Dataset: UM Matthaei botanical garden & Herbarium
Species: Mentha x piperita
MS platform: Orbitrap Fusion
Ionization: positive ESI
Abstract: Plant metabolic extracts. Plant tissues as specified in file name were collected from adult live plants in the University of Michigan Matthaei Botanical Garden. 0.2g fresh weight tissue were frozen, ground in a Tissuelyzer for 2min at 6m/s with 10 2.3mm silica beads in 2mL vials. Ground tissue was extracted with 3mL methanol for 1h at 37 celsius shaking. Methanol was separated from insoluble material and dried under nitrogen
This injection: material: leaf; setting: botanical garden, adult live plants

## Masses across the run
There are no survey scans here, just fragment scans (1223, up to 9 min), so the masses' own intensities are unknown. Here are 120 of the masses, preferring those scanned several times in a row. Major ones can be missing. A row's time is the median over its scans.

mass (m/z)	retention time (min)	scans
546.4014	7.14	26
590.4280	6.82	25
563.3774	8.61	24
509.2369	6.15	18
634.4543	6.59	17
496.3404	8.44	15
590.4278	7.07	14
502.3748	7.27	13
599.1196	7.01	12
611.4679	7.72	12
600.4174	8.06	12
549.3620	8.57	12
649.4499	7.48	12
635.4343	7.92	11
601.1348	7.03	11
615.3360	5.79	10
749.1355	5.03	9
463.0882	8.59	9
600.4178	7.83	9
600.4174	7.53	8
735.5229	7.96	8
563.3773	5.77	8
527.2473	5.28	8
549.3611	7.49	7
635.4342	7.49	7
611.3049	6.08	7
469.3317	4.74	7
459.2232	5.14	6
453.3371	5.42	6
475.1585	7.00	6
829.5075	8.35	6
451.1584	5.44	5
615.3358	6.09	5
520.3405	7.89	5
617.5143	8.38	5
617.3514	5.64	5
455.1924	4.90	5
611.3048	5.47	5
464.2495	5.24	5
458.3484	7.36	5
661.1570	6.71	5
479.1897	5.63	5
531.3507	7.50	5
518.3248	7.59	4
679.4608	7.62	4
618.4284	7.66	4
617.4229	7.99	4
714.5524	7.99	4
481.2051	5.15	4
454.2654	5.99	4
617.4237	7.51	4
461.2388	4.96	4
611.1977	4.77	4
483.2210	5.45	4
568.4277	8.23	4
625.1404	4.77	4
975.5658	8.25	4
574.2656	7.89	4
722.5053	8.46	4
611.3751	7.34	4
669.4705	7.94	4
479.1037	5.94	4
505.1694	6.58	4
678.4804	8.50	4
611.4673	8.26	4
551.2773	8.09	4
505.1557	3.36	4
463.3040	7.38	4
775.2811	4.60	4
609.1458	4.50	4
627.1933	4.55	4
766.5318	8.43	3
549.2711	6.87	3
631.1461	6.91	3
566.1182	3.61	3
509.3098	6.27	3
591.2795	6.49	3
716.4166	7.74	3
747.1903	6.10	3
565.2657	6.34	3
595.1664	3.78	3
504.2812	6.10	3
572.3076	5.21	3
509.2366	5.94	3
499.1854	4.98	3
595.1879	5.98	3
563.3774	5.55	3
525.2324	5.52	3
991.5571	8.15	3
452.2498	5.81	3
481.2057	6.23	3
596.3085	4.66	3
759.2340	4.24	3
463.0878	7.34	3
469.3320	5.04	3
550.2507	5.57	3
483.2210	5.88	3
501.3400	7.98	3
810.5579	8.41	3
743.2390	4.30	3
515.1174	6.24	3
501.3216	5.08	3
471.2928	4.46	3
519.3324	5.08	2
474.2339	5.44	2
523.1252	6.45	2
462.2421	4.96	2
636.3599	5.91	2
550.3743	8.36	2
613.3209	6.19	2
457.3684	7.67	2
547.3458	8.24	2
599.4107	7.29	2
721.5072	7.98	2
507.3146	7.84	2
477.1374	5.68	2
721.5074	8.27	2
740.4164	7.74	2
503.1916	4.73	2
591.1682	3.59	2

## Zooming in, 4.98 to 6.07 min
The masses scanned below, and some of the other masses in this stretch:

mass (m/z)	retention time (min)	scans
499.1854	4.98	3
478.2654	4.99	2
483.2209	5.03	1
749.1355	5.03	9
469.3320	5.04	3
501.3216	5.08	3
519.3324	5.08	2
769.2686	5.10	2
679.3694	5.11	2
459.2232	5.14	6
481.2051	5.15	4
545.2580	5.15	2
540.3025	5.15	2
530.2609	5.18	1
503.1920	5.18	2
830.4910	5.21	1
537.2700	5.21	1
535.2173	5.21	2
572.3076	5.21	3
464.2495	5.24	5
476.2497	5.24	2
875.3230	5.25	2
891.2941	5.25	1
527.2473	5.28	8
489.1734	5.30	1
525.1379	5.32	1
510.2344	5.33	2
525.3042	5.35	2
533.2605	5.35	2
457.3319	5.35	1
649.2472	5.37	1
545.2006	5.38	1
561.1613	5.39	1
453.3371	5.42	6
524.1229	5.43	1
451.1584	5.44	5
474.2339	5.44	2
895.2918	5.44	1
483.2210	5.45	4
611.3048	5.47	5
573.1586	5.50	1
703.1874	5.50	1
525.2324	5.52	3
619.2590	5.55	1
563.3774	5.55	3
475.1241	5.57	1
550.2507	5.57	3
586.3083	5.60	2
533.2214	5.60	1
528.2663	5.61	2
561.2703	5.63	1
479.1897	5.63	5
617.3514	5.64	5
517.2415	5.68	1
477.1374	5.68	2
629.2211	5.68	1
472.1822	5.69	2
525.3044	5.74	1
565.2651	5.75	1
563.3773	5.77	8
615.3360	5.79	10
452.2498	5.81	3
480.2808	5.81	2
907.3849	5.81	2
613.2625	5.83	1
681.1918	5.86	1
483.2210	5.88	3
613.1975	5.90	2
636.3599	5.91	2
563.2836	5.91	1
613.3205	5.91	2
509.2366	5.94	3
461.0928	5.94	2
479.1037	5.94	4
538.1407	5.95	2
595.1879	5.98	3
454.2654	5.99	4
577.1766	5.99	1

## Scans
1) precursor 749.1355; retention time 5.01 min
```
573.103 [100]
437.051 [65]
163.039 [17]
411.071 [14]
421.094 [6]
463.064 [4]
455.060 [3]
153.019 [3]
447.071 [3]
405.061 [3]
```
C36H29O18+; most likely C36H28O18 as [M+H]+. No structure assigned. Confidence 0.86. Class: Flavonoids.
Peak assignments: 163.039 = C9H7O3+ | 411.071 = C21H15O9+ | 421.094 = C23H17O8+ | 437.051 = C22H13O10+ | 573.103 = C30H21O12+

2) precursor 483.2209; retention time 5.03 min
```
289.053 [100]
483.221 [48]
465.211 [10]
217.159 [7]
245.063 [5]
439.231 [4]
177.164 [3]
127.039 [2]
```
C22H36NaO10+; most likely C22H36O10 as [M+Na]+. No structure assigned. Confidence 0.92.
Peak assignments: 217.159 = C15H21O+ | 245.063 = C8H14NaO7+ | 289.053 = C9H14NaO9+ | 439.231 = C21H36NaO8+ | 465.211 = C22H34NaO9+ | 483.221 = C22H36NaO10+ precursor

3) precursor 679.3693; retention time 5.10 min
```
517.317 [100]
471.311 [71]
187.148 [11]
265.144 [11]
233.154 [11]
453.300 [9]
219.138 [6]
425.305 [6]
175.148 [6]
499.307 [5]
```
C36H55O12+; most likely C36H54O12 as [M+H]+. No structure assigned. Confidence 0.98.
Peak assignments: 175.148 = C13H19+ | 187.148 = C14H19+ | 219.138 = C14H19O2+ | 233.154 = C15H21O2+ | 265.144 = C15H21O4+ | 425.305 = C28H41O3+ | 453.300 = C29H41O4+ | 471.311 = C29H43O5+ | 499.307 = C30H43O6+ | 517.317 = C30H45O7+

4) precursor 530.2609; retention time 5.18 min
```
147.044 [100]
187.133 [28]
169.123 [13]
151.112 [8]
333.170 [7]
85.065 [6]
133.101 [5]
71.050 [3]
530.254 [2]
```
C25H40NO11+; most likely C25H36O11 as [M+NH4]+. No structure assigned. Confidence 0.99.
Peak assignments: 85.065 = C5H9O+ | 133.101 = C10H13+ | 147.044 = C9H7O2+ | 151.112 = C10H15O+ | 169.123 = C10H17O2+ | 187.133 = C10H19O3+ | 333.170 = C19H25O5+

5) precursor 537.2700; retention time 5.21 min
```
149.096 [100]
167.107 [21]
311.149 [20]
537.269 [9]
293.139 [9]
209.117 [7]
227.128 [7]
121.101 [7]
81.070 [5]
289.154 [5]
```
The ion is C28H41O10+. Confidence 0.94.
Peak assignments: 81.070 = C6H9+ | 121.101 = C9H13+ | 149.096 = C10H13O+ | 167.107 = C10H15O2+ | 209.117 = C12H17O3+ | 227.128 = C12H19O4+ | 293.139 = C16H21O5+ | 311.149 = C16H23O6+ | 537.269 = C28H41O10+ precursor

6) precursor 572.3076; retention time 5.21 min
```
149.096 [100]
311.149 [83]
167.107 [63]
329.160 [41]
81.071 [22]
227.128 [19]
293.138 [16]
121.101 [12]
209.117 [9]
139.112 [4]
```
C28H46NO11+; most likely C28H42O11 as [M+NH4]+. No structure assigned. Confidence 0.99. Class: Saccharolipids.
Peak assignments: 81.071 = C6H9+ | 121.101 = C9H13+ | 139.112 = C9H15O+ | 149.096 = C10H13O+ | 167.107 = C10H15O2+ | 209.117 = C12H17O3+ | 227.128 = C12H19O4+ | 293.138 = C16H21O5+ | 311.149 = C16H23O6+ | 329.160 = C16H25O7+
Structure candidates for C28H42O11 [M+NH4]+, most likely first: CC(C)(O)C1CC=C(C(=O)OCC2OC(OCCC=CCC3C(=O)CCC3CC(=O)O)C(O)C(O)C2O)CC1 0.44 | other 0.56

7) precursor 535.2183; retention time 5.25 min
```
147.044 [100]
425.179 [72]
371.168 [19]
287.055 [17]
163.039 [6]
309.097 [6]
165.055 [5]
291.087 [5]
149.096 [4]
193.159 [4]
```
Elutes with scan 4, and together they fit one molecule, C25H36O11, as [M+NH4]+ there and [M+Na]+ here. Without that clue: Best ion formula, uncertain: C27H35O11+. Confidence 0.70.
Peak assignments: 147.044 = C9H7O2+ | 163.039 = C9H7O3+ | 165.055 = C9H9O3+ | 287.055 = C15H11O6+ | 291.087 = C15H15O6+ | 309.097 = C15H17O7+

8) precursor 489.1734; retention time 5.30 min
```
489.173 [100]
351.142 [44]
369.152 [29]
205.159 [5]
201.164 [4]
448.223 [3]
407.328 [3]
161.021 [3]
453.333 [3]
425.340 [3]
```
C23H30NaO10+; most likely C23H30O10 as [M+Na]+. No structure assigned. Confidence 0.94.
Peak assignments: 161.021 = C7H6NaO3+ | 201.164 = C15H21+ | 205.159 = C14H21O+ | 351.142 = C16H24NaO7+ | 369.152 = C16H26NaO8+ | 489.173 = C23H30NaO10+ precursor

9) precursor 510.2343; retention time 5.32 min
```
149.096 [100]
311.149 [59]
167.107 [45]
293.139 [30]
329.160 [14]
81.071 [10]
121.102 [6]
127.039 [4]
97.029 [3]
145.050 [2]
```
C25H36NO10+; most likely C25H32O10 as [M+NH4]+. No structure assigned. Confidence 0.99. Class: Saccharolipids.
Peak assignments: 81.071 = C6H9+ | 121.102 = C9H13+ | 149.096 = C10H13O+ | 167.107 = C10H15O2+ | 293.139 = C16H21O5+ | 311.149 = C16H23O6+ | 329.160 = C16H25O7+
Structure candidates for C25H32O10 [M+NH4]+, most likely first: CC(C)(O)C1CC=C(C(=O)OCC2OC(Oc3ccc(C=CC(=O)O)cc3)C(O)C(O)C2O)CC1 (in silico) 0.14 | other 0.86

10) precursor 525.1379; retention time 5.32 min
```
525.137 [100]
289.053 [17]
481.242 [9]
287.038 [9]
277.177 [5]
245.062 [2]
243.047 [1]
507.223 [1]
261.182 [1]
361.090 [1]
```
C25H26NaO11+; most likely C25H26O11 as [M+Na]+. No structure assigned. Confidence 0.84.
Peak assignments: 243.047 = C8H12NaO7+ | 245.062 = C8H14NaO7+ | 287.038 = C9H12NaO9+ | 289.053 = C9H14NaO9+ | 361.090 = C16H18NaO8+ | 525.137 = C25H26NaO11+ precursor

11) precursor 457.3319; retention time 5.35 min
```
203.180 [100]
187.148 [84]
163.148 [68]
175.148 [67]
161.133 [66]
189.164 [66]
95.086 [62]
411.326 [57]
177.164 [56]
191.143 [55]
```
The ion is C29H45O4+. Confidence 1.00. Class: Prenol lipids.
Peak assignments: 95.086 = C7H11+ | 161.133 = C12H17+ | 163.148 = C12H19+ | 175.148 = C13H19+ | 177.164 = C13H21+ | 187.148 = C14H19+ | 189.164 = C14H21+ | 191.143 = C13H19O+ | 203.180 = C15H23+ | 411.326 = C28H43O2+

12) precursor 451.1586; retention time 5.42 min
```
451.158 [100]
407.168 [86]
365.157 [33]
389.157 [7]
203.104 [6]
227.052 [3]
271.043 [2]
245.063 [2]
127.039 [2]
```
C20H28NaO10+; most likely C20H28O10 as [M+Na]+. No structure assigned. Confidence 0.97.
Peak assignments: 203.104 = C11H16NaO2+ | 365.157 = C17H26NaO7+ | 389.157 = C19H26NaO7+ | 407.168 = C19H28NaO8+ | 451.158 = C20H28NaO10+ precursor

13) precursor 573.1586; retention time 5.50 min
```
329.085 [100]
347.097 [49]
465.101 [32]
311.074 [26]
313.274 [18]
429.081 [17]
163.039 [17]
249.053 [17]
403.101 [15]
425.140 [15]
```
C26H30NaO13+; most likely C26H30O13 as [M+Na]+. No structure assigned. Confidence 0.95.
Peak assignments: 163.039 = C9H7O3+ | 249.053 = C14H10NaO3+ | 311.074 = C12H16NaO8+ | 329.085 = C12H18NaO9+ | 403.101 = C18H20NaO9+

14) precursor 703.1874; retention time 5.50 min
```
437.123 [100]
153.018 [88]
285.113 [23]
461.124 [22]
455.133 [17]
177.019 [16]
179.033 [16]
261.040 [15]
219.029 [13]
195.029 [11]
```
Best ion formula, uncertain: C33H35O17+. Confidence 0.60.
Peak assignments: 153.018 = C7H5O4+ | 177.019 = C9H5O4+ | 179.033 = C9H7O4+ | 195.029 = C9H7O5+ | 219.029 = C11H7O5+ | 261.040 = C13H9O6+ | 285.113 = C17H17O4+ | 437.123 = C24H21O8+ | 455.133 = C24H23O9+ | 461.124 = C26H21O8+

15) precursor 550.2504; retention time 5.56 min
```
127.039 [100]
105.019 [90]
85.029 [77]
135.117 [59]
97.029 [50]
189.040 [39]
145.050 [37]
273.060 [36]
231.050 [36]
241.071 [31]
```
C24H40NO13+; most likely C24H36O13 as [M+NH4]+. No structure assigned. Confidence 0.99. Class: Prenol lipids.
Peak assignments: 85.029 = C4H5O2+ | 97.029 = C5H5O2+ | 105.019 = C3H5O4+ | 127.039 = C6H7O3+ | 135.117 = C10H15+ | 145.050 = C6H9O4+ | 189.040 = C7H9O6+ | 231.050 = C9H11O7+ | 241.071 = C11H13O6+ | 273.060 = C11H13O8+

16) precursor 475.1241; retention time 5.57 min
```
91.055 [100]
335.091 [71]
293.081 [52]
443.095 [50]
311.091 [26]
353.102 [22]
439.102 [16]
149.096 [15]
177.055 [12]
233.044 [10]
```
Best ion formula, uncertain: C23H23O11+. Confidence 0.83.
Peak assignments: 91.055 = C7H7+ | 149.096 = C10H13O+ | 177.055 = C10H9O3+ | 233.044 = C12H9O5+ | 293.081 = C18H13O4+ | 311.091 = C18H15O5+ | 335.091 = C20H15O5+ | 353.102 = C20H17O6+ | 439.102 = C23H19O9+

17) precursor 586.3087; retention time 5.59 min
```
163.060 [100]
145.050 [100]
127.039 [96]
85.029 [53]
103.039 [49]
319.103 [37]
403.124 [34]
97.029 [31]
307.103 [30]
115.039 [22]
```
C25H48NO14+; most likely C25H44O14 as [M+NH4]+. No structure assigned. Confidence 0.97.
Peak assignments: 85.029 = C4H5O2+ | 97.029 = C5H5O2+ | 103.039 = C4H7O3+ | 115.039 = C5H7O3+ | 127.039 = C6H7O3+ | 145.050 = C6H9O4+ | 163.060 = C6H11O5+ | 307.103 = C12H19O9+ | 319.103 = C13H19O9+

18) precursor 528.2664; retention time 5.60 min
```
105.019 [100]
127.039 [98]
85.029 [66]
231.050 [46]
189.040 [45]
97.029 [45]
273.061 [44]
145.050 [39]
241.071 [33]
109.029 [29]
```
C22H42NO13+; most likely C22H38O13 as [M+NH4]+. No structure assigned. Confidence 0.97.
Peak assignments: 85.029 = C4H5O2+ | 97.029 = C5H5O2+ | 105.019 = C3H5O4+ | 109.029 = C6H5O2+ | 127.039 = C6H7O3+ | 145.050 = C6H9O4+ | 189.040 = C7H9O6+ | 231.050 = C9H11O7+ | 241.071 = C11H13O6+ | 273.061 = C11H13O8+

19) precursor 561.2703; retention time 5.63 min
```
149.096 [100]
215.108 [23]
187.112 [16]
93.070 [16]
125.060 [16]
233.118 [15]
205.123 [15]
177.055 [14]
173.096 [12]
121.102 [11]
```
Best ion formula, uncertain: C30H41O10+. Confidence 0.81.
Peak assignments: 93.070 = C7H9+ | 121.102 = C9H13+ | 125.060 = C7H9O2+ | 149.096 = C10H13O+ | 173.096 = C12H13O+ | 177.055 = C10H9O3+ | 187.112 = C13H15O+ | 205.123 = C13H17O2+ | 215.108 = C14H15O2+ | 233.118 = C14H17O3+

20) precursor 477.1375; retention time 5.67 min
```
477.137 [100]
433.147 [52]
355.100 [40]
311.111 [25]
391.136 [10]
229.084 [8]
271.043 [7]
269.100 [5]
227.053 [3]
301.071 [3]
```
C21H26NaO11+; most likely C21H26O11 as [M+Na]+. No structure assigned. Confidence 0.98.
Peak assignments: 227.053 = C8H12NaO6+ | 229.084 = C12H14NaO3+ | 269.100 = C11H18NaO6+ | 271.043 = C9H12NaO8+ | 301.071 = C16H13O6+ | 311.111 = C13H20NaO7+ | 355.100 = C14H20NaO9+ | 391.136 = C18H24NaO8+ | 433.147 = C20H26NaO9+ | 477.137 = C21H26NaO11+ precursor
Structure candidates for C21H26O11 [M+Na]+, most likely first: CC(=CCOC(=O)c1ccccc1)COC1OC(COC(=O)CC(=O)O)C(O)C(O)C1O (in silico) 0.15 | other 0.85

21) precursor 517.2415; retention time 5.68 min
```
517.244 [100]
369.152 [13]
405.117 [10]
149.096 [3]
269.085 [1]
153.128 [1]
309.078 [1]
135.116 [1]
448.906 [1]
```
Best ion formula, uncertain: C26H38NaO9+. Confidence 0.72.
Peak assignments: 149.096 = C10H13O+ | 153.128 = C10H17O+ | 369.152 = C16H26NaO8+ | 405.117 = C18H22NaO9+ | 517.244 = C26H38NaO9+ precursor

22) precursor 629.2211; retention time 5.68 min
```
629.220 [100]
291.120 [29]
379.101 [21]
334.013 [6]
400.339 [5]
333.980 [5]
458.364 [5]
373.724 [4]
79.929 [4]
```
Best ion formula, uncertain: C30H38NaO13+. Confidence 0.61.
Peak assignments: 291.120 = C14H20NaO5+ | 334.013 = C9H11NaO12+• | 629.220 = C30H38NaO13+ precursor

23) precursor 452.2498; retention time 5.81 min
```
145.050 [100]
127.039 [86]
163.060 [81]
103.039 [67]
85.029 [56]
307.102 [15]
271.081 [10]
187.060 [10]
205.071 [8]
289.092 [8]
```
C20H38NO10+; most likely C20H34O10 as [M+NH4]+. No structure assigned. Confidence 0.99. Class: Saccharolipids.
Peak assignments: 85.029 = C4H5O2+ | 103.039 = C4H7O3+ | 127.039 = C6H7O3+ | 145.050 = C6H9O4+ | 163.060 = C6H11O5+ | 187.060 = C8H11O5+ | 205.071 = C8H13O6+ | 307.102 = C12H19O9+
Structure candidates for C20H34O10 [M+NH4]+, most likely first: C=CC(CCCCC)OC1OC(COC(=O)CC(C)(O)CC(=O)O)C(O)C(O)C1O (in silico) 0.16 | other 0.84

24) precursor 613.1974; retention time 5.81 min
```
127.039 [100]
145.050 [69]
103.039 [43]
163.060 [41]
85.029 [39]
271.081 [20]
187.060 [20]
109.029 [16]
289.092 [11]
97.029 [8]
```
C24H37O18+; most likely C24H36O18 as [M+H]+. No structure assigned. Confidence 0.74.
Peak assignments: 85.029 = C4H5O2+ | 97.029 = C5H5O2+ | 103.039 = C4H7O3+ | 109.029 = C6H5O2+ | 127.039 = C6H7O3+ | 145.050 = C6H9O4+ | 163.060 = C6H11O5+ | 187.060 = C8H11O5+ | 271.081 = C12H15O7+ | 289.092 = C12H17O8+

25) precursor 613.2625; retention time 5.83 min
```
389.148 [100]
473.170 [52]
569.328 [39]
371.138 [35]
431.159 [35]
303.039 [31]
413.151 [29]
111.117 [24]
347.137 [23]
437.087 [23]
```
Low-mass fragments fit 111.117 C8H15+.

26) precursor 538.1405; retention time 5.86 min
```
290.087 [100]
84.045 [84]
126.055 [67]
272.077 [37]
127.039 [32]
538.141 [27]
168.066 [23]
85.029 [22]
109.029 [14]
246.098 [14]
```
Best ion formula, uncertain: C20H28NO16+. Confidence 0.75.
Peak assignments: 84.045 = C4H6NO+ | 85.029 = C4H5O2+ | 109.029 = C6H5O2+ | 126.055 = C6H8NO2+ | 127.039 = C6H7O3+ | 168.066 = C8H10NO3+ | 246.098 = C10H16NO6+ | 272.077 = C11H14NO7+ | 290.087 = C11H16NO8+ | 538.141 = C20H28NO16+ precursor

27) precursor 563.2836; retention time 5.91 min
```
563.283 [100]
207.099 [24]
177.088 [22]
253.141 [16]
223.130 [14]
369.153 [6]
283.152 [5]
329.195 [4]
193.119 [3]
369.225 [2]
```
Best ion formula, uncertain: C30H43O10+. A better scan would help confirm this.

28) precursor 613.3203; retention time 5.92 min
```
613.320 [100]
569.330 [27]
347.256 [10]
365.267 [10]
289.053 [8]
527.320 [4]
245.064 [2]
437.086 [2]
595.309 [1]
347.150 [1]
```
C29H50NaO12+; most likely C29H50O12 as [M+Na]+. No structure assigned. Confidence 0.80.
Peak assignments: 245.064 = C8H14NaO7+ | 289.053 = C9H14NaO9+ | 347.256 = C20H36NaO3+ | 365.267 = C20H38NaO4+ | 527.320 = C26H48NaO9+ | 569.330 = C28H50NaO10+ | 613.320 = C29H50NaO12+ precursor

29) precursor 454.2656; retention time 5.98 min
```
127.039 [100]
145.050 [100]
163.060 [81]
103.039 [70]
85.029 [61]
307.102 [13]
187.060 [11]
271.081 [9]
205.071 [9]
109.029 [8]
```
C20H40NO10+; most likely C20H36O10 as [M+NH4]+. No structure assigned. Confidence 0.99. Class: Saccharolipids.
Peak assignments: 85.029 = C4H5O2+ | 103.039 = C4H7O3+ | 109.029 = C6H5O2+ | 127.039 = C6H7O3+ | 145.050 = C6H9O4+ | 163.060 = C6H11O5+ | 187.060 = C8H11O5+ | 205.071 = C8H13O6+
Structure candidates for C20H36O10 [M+NH4]+, most likely first: CCCCCC(CC)OC1OC(COC(=O)CC(C)(O)CC(=O)O)C(O)C(O)C1O 0.16 | CCCCCCCCOC1OC(COC(=O)CC(C)(O)CC(=O)O)C(O)C(O)C1O (in silico) 0.03 | other 0.81

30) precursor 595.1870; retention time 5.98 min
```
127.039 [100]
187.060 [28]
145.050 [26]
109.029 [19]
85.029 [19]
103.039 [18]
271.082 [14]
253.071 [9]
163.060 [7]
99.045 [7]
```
Elutes with scan 24, and the two masses fit one molecule, C24H36O18, as [M+H]+ there and [M+H-H2O]+ here. The ion is then C24H35O17+.
Peak assignments: 85.029 = C4H5O2+ | 99.045 = C5H7O2+ | 103.039 = C4H7O3+ | 109.029 = C6H5O2+ | 127.039 = C6H7O3+ | 145.050 = C6H9O4+ | 163.060 = C6H11O5+ | 187.060 = C8H11O5+ | 253.071 = C12H13O6+ | 271.082 = C12H15O7+

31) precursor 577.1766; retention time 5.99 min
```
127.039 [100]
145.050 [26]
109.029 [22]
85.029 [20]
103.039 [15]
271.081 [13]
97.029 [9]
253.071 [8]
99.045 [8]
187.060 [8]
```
The ion is C24H33O16+. Confidence 0.96. Class: Saccharolipids.
Peak assignments: 85.029 = C4H5O2+ | 97.029 = C5H5O2+ | 99.045 = C5H7O2+ | 103.039 = C4H7O3+ | 109.029 = C6H5O2+ | 127.039 = C6H7O3+ | 145.050 = C6H9O4+ | 187.060 = C8H11O5+ | 253.071 = C12H13O6+ | 271.081 = C12H15O7+

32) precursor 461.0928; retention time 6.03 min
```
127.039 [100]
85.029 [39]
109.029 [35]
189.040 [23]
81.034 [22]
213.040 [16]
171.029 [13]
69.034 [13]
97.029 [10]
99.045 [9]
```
Best ion formula, uncertain: C18H21O14+. Confidence 0.75.
Peak assignments: 69.034 = C4H5O+ | 81.034 = C5H5O+ | 85.029 = C4H5O2+ | 97.029 = C5H5O2+ | 99.045 = C5H7O2+ | 109.029 = C6H5O2+ | 127.039 = C6H7O3+ | 171.029 = C7H7O5+ | 189.040 = C7H9O6+ | 213.040 = C9H9O6+

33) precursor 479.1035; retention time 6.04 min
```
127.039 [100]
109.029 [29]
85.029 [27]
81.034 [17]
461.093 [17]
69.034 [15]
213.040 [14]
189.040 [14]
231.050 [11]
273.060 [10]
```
Best ion formula, uncertain: C18H23O15+. Confidence 0.77.
Peak assignments: 69.034 = C4H5O+ | 81.034 = C5H5O+ | 85.029 = C4H5O2+ | 109.029 = C6H5O2+ | 127.039 = C6H7O3+ | 189.040 = C7H9O6+ | 213.040 = C9H9O6+ | 231.050 = C9H11O7+ | 273.060 = C11H13O8+ | 461.093 = C18H21O14+

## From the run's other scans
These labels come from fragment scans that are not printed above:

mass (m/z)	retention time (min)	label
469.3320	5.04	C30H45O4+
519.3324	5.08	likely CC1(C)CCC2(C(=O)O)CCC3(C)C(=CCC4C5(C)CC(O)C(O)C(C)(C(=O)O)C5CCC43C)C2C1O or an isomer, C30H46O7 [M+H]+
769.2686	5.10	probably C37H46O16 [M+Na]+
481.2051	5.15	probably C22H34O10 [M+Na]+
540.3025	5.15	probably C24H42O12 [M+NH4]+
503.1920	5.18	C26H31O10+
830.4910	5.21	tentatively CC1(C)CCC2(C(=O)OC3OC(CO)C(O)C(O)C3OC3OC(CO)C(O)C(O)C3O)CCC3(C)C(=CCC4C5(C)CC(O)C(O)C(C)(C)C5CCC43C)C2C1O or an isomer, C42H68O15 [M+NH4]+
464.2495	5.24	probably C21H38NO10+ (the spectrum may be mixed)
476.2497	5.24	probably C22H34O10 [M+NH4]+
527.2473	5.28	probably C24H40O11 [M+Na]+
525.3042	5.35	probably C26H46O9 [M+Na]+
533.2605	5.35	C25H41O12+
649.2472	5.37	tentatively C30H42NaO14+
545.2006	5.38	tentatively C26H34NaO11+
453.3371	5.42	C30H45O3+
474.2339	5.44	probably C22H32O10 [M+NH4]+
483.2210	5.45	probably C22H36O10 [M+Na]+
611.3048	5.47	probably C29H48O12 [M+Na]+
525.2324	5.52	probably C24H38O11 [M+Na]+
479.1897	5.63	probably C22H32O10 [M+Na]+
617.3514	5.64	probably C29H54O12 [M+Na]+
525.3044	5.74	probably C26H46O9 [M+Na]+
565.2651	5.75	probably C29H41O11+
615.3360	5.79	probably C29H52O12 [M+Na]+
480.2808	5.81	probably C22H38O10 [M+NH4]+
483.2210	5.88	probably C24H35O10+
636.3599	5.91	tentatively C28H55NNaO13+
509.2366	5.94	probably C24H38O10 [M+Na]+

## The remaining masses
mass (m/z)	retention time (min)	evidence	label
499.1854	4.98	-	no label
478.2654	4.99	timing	probably [M+NH4]+ of the molecule that gives 483.2209 (C22H36O10)
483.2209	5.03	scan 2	probably C22H36O10 [M+Na]+
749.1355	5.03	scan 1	probably C36H28O18 [M+H]+
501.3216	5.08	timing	probably [M+H-H2O]+ of the molecule that gives 519.3324 (C30H46O7)
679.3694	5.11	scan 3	probably C36H54O12 [M+H]+
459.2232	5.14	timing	probably [M+H]+ of the molecule that gives 481.2051 (C22H34O10)
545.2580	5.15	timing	probably [M+Na]+ of the molecule that gives 540.3025 (C24H42O12)
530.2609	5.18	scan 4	probably C25H36O11 [M+NH4]+
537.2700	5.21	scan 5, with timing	probably [M+H-H2O]+ of the molecule that gives 572.3076 (C28H42O11)
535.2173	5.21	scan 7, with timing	tentatively C27H35O11+, though it may just be [M+Na]+ of the molecule that gives 530.2609 (C25H36O11)
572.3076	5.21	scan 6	probably C28H42O11 [M+NH4]+
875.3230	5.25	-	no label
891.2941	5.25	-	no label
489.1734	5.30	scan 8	probably C23H30O10 [M+Na]+
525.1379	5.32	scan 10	probably C25H26O11 [M+Na]+
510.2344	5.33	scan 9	probably C25H32O10 [M+NH4]+
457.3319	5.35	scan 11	C29H45O4+
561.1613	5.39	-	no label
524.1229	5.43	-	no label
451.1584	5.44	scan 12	probably C20H28O10 [M+Na]+
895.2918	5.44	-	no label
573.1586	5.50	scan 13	probably C26H30O13 [M+Na]+
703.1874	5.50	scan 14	tentatively C33H35O17+
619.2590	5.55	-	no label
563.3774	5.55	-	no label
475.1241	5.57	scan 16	tentatively C23H23O11+
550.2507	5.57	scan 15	probably C24H36O13 [M+NH4]+
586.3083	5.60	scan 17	probably C25H44O14 [M+NH4]+
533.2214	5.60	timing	probably [M+Na]+ of the molecule that gives 528.2663 (C22H38O13)
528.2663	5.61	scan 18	probably C22H38O13 [M+NH4]+
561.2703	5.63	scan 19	tentatively C30H41O10+
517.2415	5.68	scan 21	tentatively C26H38NaO9+
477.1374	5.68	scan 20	probably C21H26O11 [M+Na]+
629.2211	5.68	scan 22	tentatively C30H38NaO13+
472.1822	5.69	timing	probably [M+NH4]+ of the molecule that gives 477.1374 (C21H26O11)
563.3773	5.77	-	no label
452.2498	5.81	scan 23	probably C20H34O10 [M+NH4]+
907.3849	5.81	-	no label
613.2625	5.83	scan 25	no label
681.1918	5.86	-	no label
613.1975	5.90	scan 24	probably C24H36O18 [M+H]+
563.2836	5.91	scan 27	tentatively C30H43O10+
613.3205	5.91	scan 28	probably C29H50O12 [M+Na]+
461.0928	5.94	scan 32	tentatively C18H21O14+
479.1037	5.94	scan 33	tentatively C18H23O15+
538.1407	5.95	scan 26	tentatively C20H28NO16+
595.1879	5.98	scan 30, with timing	probably [M+H-H2O]+ of the molecule that gives 613.1975 (C24H36O18)
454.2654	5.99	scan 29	probably C20H36O10 [M+NH4]+
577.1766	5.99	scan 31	C24H33O16+

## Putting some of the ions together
- At 5.03 min, 2 masses probably come from one molecule, C22H36O10: 483.2209 [M+Na]+ and 478.2654 [M+NH4]+.
- At 5.08 min, 2 masses probably come from one molecule, likely CC1(C)CCC2(C(=O)O)CCC3(C)C(=CCC4C5(C)CC(O)C(O)C(C)(C(=O)O)C5CCC43C)C2C1O or an isomer (C30H46O7): 519.3324 [M+H]+ and 501.3216 [M+H-H2O]+.
- At 5.15 min, 2 masses probably come from one molecule, C22H34O10: 481.2051 [M+Na]+ and 459.2232 [M+H]+.
- At 5.15 min, 2 masses probably come from one molecule, C24H42O12: 540.3025 [M+NH4]+ and 545.2580 [M+Na]+.
- At 5.21 min, 2 masses probably come from one molecule, C28H42O11: 572.3076 [M+NH4]+ and 537.2700 [M+H-H2O]+.
- At 5.61 min, 2 masses probably come from one molecule, C22H38O13: 528.2663 [M+NH4]+ and 533.2214 [M+Na]+.
- At 5.68 min, 2 masses probably come from one molecule, C21H26O11: 477.1374 [M+Na]+ and 472.1822 [M+NH4]+.
- At 5.90 min, 2 masses probably come from one molecule, C24H36O18: 613.1975 [M+H]+ and 595.1879 [M+H-H2O]+.